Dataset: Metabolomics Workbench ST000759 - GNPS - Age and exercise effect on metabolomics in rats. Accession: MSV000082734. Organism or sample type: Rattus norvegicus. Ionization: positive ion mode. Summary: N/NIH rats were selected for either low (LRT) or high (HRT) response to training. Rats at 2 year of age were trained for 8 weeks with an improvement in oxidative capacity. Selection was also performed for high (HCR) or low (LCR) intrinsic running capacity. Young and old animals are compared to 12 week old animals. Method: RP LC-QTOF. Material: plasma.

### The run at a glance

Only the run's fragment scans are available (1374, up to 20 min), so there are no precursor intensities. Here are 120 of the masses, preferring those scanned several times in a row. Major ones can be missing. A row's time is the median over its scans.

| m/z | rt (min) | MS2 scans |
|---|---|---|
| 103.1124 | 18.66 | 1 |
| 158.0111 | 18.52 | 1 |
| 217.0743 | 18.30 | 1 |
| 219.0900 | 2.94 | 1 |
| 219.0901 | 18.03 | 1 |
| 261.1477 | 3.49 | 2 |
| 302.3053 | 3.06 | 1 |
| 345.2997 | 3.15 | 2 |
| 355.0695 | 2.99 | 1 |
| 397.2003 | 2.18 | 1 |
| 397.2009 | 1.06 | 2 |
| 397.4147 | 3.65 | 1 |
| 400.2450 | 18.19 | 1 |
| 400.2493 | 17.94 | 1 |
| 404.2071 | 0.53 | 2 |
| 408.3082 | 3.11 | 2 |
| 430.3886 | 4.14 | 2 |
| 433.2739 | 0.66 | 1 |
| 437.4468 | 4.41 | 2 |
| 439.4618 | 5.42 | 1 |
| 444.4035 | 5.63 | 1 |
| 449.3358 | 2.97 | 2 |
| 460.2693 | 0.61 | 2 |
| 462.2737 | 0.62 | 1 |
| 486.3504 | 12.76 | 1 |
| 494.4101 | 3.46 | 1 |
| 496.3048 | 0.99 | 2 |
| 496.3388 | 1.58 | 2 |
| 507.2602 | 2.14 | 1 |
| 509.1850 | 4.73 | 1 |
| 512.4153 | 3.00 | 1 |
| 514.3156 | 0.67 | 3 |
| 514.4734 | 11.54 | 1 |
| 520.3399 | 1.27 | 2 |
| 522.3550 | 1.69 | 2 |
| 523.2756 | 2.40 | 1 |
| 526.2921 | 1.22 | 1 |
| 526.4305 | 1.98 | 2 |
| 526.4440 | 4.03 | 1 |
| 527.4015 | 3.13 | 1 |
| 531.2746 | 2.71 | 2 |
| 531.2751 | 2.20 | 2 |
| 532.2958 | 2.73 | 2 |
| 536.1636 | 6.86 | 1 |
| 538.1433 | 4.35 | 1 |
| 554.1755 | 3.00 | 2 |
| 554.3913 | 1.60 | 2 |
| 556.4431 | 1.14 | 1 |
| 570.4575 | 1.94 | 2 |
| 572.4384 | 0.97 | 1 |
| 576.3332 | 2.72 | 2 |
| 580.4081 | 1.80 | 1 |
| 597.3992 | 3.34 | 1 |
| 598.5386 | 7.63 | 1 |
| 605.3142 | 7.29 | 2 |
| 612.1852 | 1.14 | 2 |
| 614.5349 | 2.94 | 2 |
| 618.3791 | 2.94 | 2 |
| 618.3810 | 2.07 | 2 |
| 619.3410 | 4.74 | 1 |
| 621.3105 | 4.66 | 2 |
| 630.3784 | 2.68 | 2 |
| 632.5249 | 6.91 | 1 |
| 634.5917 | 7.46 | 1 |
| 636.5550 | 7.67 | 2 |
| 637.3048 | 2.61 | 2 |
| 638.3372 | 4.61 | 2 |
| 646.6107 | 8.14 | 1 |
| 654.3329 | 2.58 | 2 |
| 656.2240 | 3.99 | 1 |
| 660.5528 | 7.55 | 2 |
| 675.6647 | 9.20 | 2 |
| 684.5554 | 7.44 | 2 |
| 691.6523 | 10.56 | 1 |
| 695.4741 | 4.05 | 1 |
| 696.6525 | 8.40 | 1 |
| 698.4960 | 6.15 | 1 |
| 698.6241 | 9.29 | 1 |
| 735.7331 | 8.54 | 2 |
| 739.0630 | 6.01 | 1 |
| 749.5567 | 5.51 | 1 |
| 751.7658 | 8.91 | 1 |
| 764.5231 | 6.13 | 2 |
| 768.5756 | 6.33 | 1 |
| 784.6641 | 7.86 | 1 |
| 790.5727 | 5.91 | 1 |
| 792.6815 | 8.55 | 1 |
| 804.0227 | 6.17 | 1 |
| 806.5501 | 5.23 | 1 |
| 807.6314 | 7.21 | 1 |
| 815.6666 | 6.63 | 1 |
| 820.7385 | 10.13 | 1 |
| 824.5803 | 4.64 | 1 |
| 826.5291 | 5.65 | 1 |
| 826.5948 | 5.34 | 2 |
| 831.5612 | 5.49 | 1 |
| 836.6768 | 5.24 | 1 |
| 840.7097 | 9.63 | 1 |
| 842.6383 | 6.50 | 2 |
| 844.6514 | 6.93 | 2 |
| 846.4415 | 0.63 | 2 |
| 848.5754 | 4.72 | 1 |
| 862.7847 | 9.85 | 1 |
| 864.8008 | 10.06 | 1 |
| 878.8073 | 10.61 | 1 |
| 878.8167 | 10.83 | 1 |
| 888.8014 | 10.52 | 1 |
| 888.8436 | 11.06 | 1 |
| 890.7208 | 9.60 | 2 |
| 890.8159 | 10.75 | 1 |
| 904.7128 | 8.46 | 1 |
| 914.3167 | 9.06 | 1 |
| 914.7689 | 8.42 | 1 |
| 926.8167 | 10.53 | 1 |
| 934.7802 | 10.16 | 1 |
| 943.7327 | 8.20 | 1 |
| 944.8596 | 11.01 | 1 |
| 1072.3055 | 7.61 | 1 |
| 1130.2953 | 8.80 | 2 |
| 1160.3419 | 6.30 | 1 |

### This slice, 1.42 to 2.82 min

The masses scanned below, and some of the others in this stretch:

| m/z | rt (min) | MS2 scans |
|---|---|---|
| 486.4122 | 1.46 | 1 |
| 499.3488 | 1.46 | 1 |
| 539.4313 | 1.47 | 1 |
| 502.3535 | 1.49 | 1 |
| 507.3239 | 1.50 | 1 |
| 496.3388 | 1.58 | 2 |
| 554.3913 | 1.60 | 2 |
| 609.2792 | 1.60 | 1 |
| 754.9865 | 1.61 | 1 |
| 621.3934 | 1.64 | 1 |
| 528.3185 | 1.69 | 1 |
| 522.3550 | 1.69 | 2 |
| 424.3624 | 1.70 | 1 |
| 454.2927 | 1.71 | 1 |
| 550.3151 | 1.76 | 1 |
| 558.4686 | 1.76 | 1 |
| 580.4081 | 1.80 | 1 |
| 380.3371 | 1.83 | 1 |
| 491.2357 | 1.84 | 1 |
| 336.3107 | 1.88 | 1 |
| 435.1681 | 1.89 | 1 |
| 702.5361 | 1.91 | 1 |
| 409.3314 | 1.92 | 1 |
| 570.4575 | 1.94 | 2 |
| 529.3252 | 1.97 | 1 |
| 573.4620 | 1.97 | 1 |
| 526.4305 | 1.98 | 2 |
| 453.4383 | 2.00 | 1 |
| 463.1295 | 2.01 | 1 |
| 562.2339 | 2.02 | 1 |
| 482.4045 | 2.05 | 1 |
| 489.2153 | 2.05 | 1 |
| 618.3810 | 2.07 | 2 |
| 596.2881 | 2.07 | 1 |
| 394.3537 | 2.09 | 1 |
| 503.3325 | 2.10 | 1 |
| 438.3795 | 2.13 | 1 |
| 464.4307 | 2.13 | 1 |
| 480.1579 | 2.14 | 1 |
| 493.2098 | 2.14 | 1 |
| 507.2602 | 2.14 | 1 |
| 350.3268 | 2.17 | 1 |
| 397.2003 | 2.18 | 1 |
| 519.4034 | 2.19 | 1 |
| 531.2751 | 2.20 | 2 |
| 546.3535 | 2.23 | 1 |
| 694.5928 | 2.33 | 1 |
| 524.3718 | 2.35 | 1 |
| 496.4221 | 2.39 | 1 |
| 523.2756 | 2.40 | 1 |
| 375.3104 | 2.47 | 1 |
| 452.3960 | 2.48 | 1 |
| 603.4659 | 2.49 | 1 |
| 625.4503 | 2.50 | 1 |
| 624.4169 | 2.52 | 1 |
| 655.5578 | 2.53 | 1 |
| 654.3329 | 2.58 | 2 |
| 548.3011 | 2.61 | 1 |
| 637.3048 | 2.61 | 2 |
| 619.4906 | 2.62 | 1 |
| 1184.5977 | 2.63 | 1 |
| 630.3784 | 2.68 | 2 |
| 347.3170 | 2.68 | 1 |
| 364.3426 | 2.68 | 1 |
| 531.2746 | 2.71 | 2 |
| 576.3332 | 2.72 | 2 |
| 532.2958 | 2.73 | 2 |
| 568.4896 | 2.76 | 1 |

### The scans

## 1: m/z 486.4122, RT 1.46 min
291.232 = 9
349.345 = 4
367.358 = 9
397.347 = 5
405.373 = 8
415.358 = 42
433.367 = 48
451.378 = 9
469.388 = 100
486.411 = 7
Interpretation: Neutral losses: NH3 to 469.388. Tentative formulas, best first: C28H56NO5+ 0.57. Top candidate: [M+NH4]+ of C28H52O5. Under C28H56NO5+: fragment formulas: 469.388 C28H53O5+, 451.378 C28H51O4+, 433.367 C28H49O3+, 415.358 C28H47O2+, 405.373 C27H49O2+, 397.347 C28H45O+, 367.358 C24H47O2+. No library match.

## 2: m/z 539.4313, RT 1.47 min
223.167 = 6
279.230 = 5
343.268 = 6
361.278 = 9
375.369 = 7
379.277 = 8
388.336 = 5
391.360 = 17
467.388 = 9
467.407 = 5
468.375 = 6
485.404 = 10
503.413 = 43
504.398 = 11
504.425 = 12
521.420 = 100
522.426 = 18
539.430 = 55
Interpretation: Best ion formula, uncertain: C32H59O6+. Estimated probability 0.77.
Possible structures for C32H58O6 [M+H]+ (probability):
10% 13,20-dioxodotriacontanedioic acid, O=C(O)CCCCCCCCCCCC(=O)CCCCCCC(=O)CCCCCCCCCCCC(=O)O
90% none of these
Assigned peaks:
539.430: C32H59O6+ precursor
522.426: C32H58O5+•
521.420: C32H57O5+ (H2O lost)
503.413: C32H55O4+ (2 H2O lost)
467.388: C32H51O2+
391.360: C26H47O2+

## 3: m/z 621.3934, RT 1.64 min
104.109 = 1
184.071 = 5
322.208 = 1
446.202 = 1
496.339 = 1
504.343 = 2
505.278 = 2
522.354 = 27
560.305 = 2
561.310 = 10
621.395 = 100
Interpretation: Best ion formula, uncertain: C30H62KO10+. This ion alone may not settle the call.

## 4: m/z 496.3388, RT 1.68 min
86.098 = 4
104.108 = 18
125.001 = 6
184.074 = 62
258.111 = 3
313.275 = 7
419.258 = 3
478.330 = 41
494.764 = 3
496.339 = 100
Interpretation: Lipid: LPC 16:0 (C24H50NO7P, [M+H]+). The spectrum gives chain length, not branching or attachment site.
Assigned peaks:
496.339: C24H51NO7P+ precursor
478.330: C24H49NO6P+ (H2O lost)
419.258: C21H40O6P+
313.275: C19H37O3+
258.111: C8H21NO6P+
184.074: C5H15NO4P+
125.001: C2H6O4P+

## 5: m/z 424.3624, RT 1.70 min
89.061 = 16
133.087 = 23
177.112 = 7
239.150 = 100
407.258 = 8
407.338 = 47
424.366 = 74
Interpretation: Laureth-5, CCCCCCCCCCCCOCCOCCOCCOCCOCCO or a close isomer (C22H46O6, [M+NH4]+). Estimated probability 0.95. Likely class: Organooxygen compounds.
Possible structures for C22H46O6 [M+NH4]+ (probability):
39% Laureth-5, CCCCCCCCCCCCOCCOCCOCCOCCOCCO
4% CCCCCCCCCCC(C)OCCOCCOCCOCCOCCO
57% none of these
Assigned peaks:
424.366: C22H50NO6+ precursor
407.338: C22H47O6+ (NH3 lost)
239.150: C10H23O6+

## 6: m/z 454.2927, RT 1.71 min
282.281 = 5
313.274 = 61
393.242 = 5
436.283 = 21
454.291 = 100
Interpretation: Level 3: LPE 16:0 | C21H44NO7P | [M+H]+.
Assigned peaks:
454.291: C21H45NO7P+ precursor
436.283: C21H43NO6P+ (H2O lost)
393.242: C19H38O6P+ (C2H7NO lost)
313.274: C19H37O3+
282.281: C18H36NO+

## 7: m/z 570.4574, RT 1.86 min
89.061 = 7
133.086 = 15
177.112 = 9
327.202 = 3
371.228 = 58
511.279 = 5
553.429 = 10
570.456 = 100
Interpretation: Ion C29H64NO9+, likely [M+NH4]+ of C29H60O9; structure open. Estimated probability 0.96. Likely class: Organooxygen compounds.
Possible structures for C29H60O9 [M+NH4]+ (probability):
23% CCCCCCCCCCCC(C)OCCOCCOCCOCCOCCOCCOCCOCCO
6% CCCCCCCCCCCCCOCCOCCOCCOCCOCCOCCOCCOCCO
3% CCCCCCC(CCCCCC)OCCOCCOCCOCCOCCOCCOCCOCCO (in silico)
68% none of these
Assigned peaks:
570.456: C29H64NO9+ precursor
553.429: C29H61O9+ (NH3 lost)
371.228: C16H35O9+
327.202: C14H31O8+
177.112: C8H17O4+
133.086: C6H13O3+

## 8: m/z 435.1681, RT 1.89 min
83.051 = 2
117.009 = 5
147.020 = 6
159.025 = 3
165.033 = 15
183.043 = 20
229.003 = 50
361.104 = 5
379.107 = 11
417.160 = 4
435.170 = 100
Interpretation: Ion C19H33O7P2+, likely [M+H]+ of C19H32O7P2; structure open. Estimated probability 0.94. Likely class: Benzene and substituted derivatives.
Possible structures for C19H32O7P2 [M+H]+ (probability):
20% CC(C)(C)c1ccc(OP2OCC(CO)(COP(O)O)CO2)c(C(C)(C)C)c1 (in silico)
80% none of these
Assigned peaks:
435.170: C19H33O7P2+ precursor
417.160: C19H31O6P2+ (H2O lost)
379.107: C15H25O7P2+ (C4H8 lost)
229.003: C5H11O6P2+
147.020: C5H8O3P+

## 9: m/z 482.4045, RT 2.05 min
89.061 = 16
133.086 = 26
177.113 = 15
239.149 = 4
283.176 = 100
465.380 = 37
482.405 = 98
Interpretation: Ion C25H56NO7+, likely [M+NH4]+ of C25H52O7; structure open. Estimated probability 0.94. Likely class: Organooxygen compounds.
Possible structures for C25H52O7 [M+NH4]+ (probability):
22% CCCCCCCCCCCCCOCCOCCOCCOCCOCCOCCO
10% CCCCCCCCCCCC(C)OCCOCCOCCOCCOCCOCCO (in silico)
68% none of these
Assigned peaks:
482.405: C25H56NO7+ precursor
465.380: C25H53O7+ (NH3 lost)
283.176: C12H27O7+
239.149: C10H23O6+

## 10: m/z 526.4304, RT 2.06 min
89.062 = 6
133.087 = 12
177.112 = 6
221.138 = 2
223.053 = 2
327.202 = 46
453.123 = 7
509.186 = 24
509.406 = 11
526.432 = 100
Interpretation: Ion C27H60NO8+, likely [M+NH4]+ of C27H56O8; structure open. Estimated probability 0.92. Likely class: Organooxygen compounds.
Assigned peaks:
526.432: C27H60NO8+ precursor
509.406: C27H57O8+ (NH3 lost)
327.202: C14H31O8+

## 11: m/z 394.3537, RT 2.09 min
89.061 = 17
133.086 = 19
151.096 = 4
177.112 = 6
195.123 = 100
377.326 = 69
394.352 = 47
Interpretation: Ion C21H48NO5+, likely [M+NH4]+ of C21H44O5; structure open. Estimated probability 0.95. Likely class: Organooxygen compounds.
Possible structures for C21H44O5 [M+NH4]+ (probability):
26% 2-[2-[2-(2-tridecoxyethoxy)ethoxy]ethoxy]ethanol, CCCCCCCCCCCCCOCCOCCOCCOCCO
3% 2-[2-[2-[2-(11-methyldodecoxy)ethoxy]ethoxy]ethoxy]ethanol, CC(C)CCCCCCCCCCOCCOCCOCCOCCO
71% none of these
Assigned peaks:
394.352: C21H48NO5+ precursor
377.326: C21H45O5+ (NH3 lost)
195.123: C8H19O5+
151.096: C6H15O4+

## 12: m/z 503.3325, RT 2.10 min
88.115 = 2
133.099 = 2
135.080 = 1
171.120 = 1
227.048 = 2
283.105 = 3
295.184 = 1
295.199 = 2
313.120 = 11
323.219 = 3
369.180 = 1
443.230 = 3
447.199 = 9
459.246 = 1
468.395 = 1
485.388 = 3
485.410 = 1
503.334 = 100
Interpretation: Elutes with scan 9, and together they fit one molecule, C25H52O7, as [M+NH4]+ there and [M+K]+ here. So this ion is probably C25H52KO7+.

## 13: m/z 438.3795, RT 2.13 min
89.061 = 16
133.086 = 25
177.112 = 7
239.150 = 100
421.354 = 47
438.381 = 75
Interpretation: Ion C23H52NO6+, likely [M+NH4]+ of C23H48O6; structure open. Estimated probability 0.98. Likely class: Organooxygen compounds.
Possible structures for C23H48O6 [M+NH4]+ (probability):
20% 2-[2-[2-[2-(2-tridecoxyethoxy)ethoxy]ethoxy]ethoxy]ethanol, CCCCCCCCCCCCCOCCOCCOCCOCCOCCO
8% CCCCCCCCCCCC(C)OCCOCCOCCOCCOCCO (in silico)
3% CC(C)CC(C)CCCC(C)CCOCCOCCOCCOCCOCCO
69% none of these
Assigned peaks:
438.381: C23H52NO6+ precursor
421.354: C23H49O6+ (NH3 lost)
239.150: C10H23O6+

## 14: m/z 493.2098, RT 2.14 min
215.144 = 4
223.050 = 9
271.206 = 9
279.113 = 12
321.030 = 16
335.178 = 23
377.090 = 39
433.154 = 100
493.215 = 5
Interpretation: Tentative formulas, best first: C26H29N4O6+ 0.11. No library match.

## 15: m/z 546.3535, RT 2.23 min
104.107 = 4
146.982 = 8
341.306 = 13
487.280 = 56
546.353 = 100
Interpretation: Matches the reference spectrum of LPC 18:0: C26H54NO7P, ion [M+Na]+. Belongs to lysophosphatidylcholine.
Assigned peaks:
546.353: C26H54NNaO7P+ precursor
487.280: C23H45NaO7P+ (C3H9N lost)
341.306: C21H41O3+
146.982: C2H5NaO4P+
104.107: C5H14NO+

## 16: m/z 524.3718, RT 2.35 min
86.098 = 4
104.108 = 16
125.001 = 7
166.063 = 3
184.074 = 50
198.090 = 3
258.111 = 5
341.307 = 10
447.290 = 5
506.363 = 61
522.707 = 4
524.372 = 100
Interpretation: Level 3: LPC 18:0 | C26H54NO7P | [M+H]+.
Assigned peaks:
524.372: C26H55NO7P+ precursor
506.363: C26H53NO6P+ (H2O lost)
447.290: C23H44O6P+
341.307: C21H41O3+
258.111: C8H21NO6P+
198.090: C6H17NO4P+
184.074: C5H15NO4P+
166.063: C5H13NO3P+
125.001: C2H6O4P+
104.108: C5H14NO+

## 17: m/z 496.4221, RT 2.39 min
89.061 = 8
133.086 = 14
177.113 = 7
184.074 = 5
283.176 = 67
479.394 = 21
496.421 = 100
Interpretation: Ion C26H58NO7+, likely [M+NH4]+ of C26H54O7; structure open. Estimated probability 0.99. Likely class: Organooxygen compounds.
Assigned peaks:
496.421: C26H58NO7+ precursor
479.394: C26H55O7+ (NH3 lost)
283.176: C12H27O7+

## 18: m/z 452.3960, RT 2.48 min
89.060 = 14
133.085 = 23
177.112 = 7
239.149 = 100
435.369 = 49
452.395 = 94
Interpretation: Ion C24H54NO6+, likely [M+NH4]+ of C24H50O6; structure open. Estimated probability 0.98. Likely class: Organooxygen compounds.
Possible structures for C24H50O6 [M+NH4]+ (probability):
43% CCCCCCCCCCCCCCOCCOCCOCCOCCOCCO
5% CCCCCCCCCCCCC(C)OCCOCCOCCOCCOCCO (in silico)
52% none of these
Assigned peaks:
452.395: C24H54NO6+ precursor
435.369: C24H51O6+ (NH3 lost)
239.149: C10H23O6+

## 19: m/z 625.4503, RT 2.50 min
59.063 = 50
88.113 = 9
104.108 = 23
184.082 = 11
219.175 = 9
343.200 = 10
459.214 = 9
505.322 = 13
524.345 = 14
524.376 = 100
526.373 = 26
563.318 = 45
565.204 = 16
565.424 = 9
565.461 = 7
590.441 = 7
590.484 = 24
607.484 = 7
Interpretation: Small ions: 104.108 C5H14NO+, 88.113 C5H14N+. Possible markers: 104.108 (choline). No confident formula. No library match.

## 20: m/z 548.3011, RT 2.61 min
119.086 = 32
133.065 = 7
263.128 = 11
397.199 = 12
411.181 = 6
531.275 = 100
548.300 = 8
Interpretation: Ion C33H42NO6+, likely [M+NH4]+ of C33H38O6; structure open. Estimated probability 0.90.
Assigned peaks:
548.300: C33H42NO6+ precursor
531.275: C33H39O6+ (NH3 lost)
411.181: C24H27O6+
263.128: C15H19O4+
133.065: C9H9O+
119.086: C9H11+

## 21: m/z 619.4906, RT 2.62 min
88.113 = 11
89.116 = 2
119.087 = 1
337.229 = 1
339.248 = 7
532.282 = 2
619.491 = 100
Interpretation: Best ion formula, uncertain: C36H68NaO6+. This ion alone may not settle the call.

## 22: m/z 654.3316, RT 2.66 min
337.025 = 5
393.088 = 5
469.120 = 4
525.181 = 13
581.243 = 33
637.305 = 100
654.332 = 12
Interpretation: Tentatively CC(C)(C)c1ccc(OP2(=O)OCC3(CO2)COP(=O)(Oc2ccc(C(C)(C)C)cc2C(C)(C)C)OC3)c(C(C)(C)C)c1 (C33H50O8P2, [M+NH4]+). Estimated probability 0.63.
Possible structures for C33H50O8P2 [M+NH4]+ (probability):
63% CC(C)(C)c1ccc(OP2(=O)OCC3(CO2)COP(=O)(Oc2ccc(C(C)(C)C)cc2C(C)(C)C)OC3)c(C(C)(C)C)c1
37% none of these
Assigned peaks:
654.332: C33H54NO8P2+ precursor
637.305: C33H51O8P2+ (NH3 lost)
581.243: C29H43O8P2+ (C4H11N lost)
525.181: C25H35O8P2+
469.120: C21H27O8P2+
393.088: C15H23O8P2+
337.025: C11H15O8P2+

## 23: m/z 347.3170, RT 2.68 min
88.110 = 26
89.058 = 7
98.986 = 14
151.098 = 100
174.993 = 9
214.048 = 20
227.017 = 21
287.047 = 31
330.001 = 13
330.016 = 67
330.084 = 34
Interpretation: Best ion formula, uncertain: C20H43O4+. This scan alone may not settle the call.

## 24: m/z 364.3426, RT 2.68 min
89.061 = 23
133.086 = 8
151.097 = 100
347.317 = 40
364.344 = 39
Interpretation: Likely 2-[2-(2-tetradecoxyethoxy)ethoxy]ethanol, CCCCCCCCCCCCCCOCCOCCOCCO or a close isomer (C20H42O4, [M+NH4]+). Estimated probability 0.72. Likely class: Organooxygen compounds.
Assigned peaks:
364.344: C20H46NO4+ precursor
347.317: C20H43O4+ (NH3 lost)
151.097: C6H15O4+

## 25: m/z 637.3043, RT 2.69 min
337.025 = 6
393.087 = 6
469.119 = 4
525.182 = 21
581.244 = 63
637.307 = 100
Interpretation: Appears at about the same time as scan 22, and together they fit one molecule, C33H50O8P2, as [M+NH4]+ there and [M+H]+ here. The ion is then C33H51O8P2+.
Assigned peaks:
637.307: C33H51O8P2+ precursor
581.244: C29H43O8P2+ (C4H8 lost)
525.182: C25H35O8P2+
469.119: C21H27O8P2+
393.087: C15H23O8P2+

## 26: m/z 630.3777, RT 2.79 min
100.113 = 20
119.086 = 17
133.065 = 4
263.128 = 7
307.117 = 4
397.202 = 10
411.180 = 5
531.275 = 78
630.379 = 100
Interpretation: Small ions: 119.086 C9H11+, 100.113 C6H14N+. Tentative formulas, best first: C39H52NO6+ 0.21; C32H57NO9P+ 0.20. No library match.

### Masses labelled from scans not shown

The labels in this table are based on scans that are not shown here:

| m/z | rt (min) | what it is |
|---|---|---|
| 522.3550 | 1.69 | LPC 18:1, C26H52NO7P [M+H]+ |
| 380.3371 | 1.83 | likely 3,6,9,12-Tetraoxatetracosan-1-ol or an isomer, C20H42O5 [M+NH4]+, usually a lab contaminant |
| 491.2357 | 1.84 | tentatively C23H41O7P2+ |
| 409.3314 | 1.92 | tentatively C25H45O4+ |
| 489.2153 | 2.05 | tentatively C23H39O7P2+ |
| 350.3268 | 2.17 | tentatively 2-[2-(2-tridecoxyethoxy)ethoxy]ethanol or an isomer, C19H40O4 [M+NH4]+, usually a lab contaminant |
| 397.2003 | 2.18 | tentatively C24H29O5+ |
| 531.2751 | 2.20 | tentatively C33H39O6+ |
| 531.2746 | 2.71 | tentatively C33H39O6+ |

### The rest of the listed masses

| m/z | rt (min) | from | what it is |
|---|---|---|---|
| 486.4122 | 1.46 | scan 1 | not assigned |
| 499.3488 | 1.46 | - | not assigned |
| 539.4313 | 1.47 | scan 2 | tentatively C32H59O6+ |
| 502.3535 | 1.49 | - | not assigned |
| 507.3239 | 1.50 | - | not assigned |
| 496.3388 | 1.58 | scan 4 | LPC 16:0, C24H50NO7P [M+H]+ |
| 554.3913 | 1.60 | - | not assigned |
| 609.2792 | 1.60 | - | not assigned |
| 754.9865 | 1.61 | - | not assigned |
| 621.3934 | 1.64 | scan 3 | tentatively C30H62KO10+ |
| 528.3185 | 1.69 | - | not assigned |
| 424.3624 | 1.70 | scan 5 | Laureth-5 or an isomer, C22H46O6 [M+NH4]+, usually a lab contaminant |
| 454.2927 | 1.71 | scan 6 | LPE 16:0, C21H44NO7P [M+H]+ |
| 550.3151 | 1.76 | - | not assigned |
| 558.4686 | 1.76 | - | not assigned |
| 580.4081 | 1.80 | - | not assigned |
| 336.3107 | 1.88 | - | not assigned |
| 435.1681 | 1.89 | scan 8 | probably C19H32O7P2 [M+H]+ |
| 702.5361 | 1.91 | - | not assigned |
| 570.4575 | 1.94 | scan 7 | probably C29H60O9 [M+NH4]+, in a PEG-type series, so probably a contaminant |
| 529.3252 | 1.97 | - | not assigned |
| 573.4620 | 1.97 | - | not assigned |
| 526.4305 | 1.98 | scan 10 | probably C27H56O8 [M+NH4]+, in a PEG-type series, so probably a contaminant |
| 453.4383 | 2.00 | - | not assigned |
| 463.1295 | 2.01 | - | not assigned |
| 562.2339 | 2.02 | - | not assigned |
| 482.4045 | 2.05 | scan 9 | probably C25H52O7 [M+NH4]+, in a PEG-type series, so probably a contaminant |
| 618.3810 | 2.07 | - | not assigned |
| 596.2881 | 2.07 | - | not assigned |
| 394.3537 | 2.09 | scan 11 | probably C21H44O5 [M+NH4]+, in a PEG-type series, so probably a contaminant |
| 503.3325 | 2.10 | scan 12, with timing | probably [M+K]+ of the molecule that gives 482.4045 (C25H52O7), in a PEG-type series, so probably a contaminant |
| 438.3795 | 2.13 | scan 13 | probably C23H48O6 [M+NH4]+, in a PEG-type series, so probably a contaminant |
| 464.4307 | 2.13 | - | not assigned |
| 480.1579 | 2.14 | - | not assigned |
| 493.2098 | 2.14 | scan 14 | not assigned |
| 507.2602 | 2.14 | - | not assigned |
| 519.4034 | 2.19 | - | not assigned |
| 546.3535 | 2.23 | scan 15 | putatively LPC 18:0, C26H54NO7P [M+Na]+ |
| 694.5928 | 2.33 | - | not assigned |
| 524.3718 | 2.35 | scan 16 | LPC 18:0, C26H54NO7P [M+H]+ |
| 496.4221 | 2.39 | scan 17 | probably C26H54O7 [M+NH4]+ |
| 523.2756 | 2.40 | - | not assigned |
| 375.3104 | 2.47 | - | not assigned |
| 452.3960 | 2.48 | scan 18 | probably C24H50O6 [M+NH4]+ |
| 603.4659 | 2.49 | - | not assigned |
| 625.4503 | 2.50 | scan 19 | not assigned |
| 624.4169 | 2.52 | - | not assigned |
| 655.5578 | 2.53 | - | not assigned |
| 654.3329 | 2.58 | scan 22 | tentatively CC(C)(C)c1ccc(OP2(=O)OCC3(CO2)COP(=O)(Oc2ccc(C(C)(C)C)cc2C(C)(C)C)OC3)c(C(C)(C)C)c1, C33H50O8P2 [M+NH4]+, usually a lab contaminant |
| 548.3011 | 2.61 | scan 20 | probably C33H38O6 [M+NH4]+ |
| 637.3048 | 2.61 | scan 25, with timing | probably [M+H]+ of the molecule that gives 654.3329 (C33H50O8P2), usually a lab contaminant |
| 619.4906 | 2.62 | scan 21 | tentatively C36H68NaO6+ |
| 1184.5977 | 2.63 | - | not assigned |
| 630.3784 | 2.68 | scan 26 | not assigned |
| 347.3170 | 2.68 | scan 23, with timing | probably [M+H]+ of the molecule that gives 364.3426 (likely 2-[2-(2-tetradecoxyethoxy)ethoxy]ethanol or an isomer), usually a lab contaminant |
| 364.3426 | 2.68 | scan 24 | likely 2-[2-(2-tetradecoxyethoxy)ethoxy]ethanol or an isomer, C20H42O4 [M+NH4]+, usually a lab contaminant |
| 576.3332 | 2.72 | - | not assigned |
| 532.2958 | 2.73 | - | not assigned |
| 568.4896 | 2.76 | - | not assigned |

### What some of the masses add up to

- At 2.05 min, 2 masses probably come from one molecule, C25H52O7, in a PEG-type series, so probably a contaminant: 482.4045 [M+NH4]+ and 503.3325 [M+K]+.
- At 2.58 min, 2 masses probably come from one molecule, tentatively CC(C)(C)c1ccc(OP2(=O)OCC3(CO2)COP(=O)(Oc2ccc(C(C)(C)C)cc2C(C)(C)C)OC3)c(C(C)(C)C)c1 (C33H50O8P2), usually a lab contaminant: 654.3329 [M+NH4]+ and 637.3048 [M+H]+.
- At 2.68 min, 2 masses probably come from one molecule, likely 2-[2-(2-tetradecoxyethoxy)ethoxy]ethanol or an isomer (C20H42O4), usually a lab contaminant: 364.3426 [M+NH4]+ and 347.3170 [M+H]+.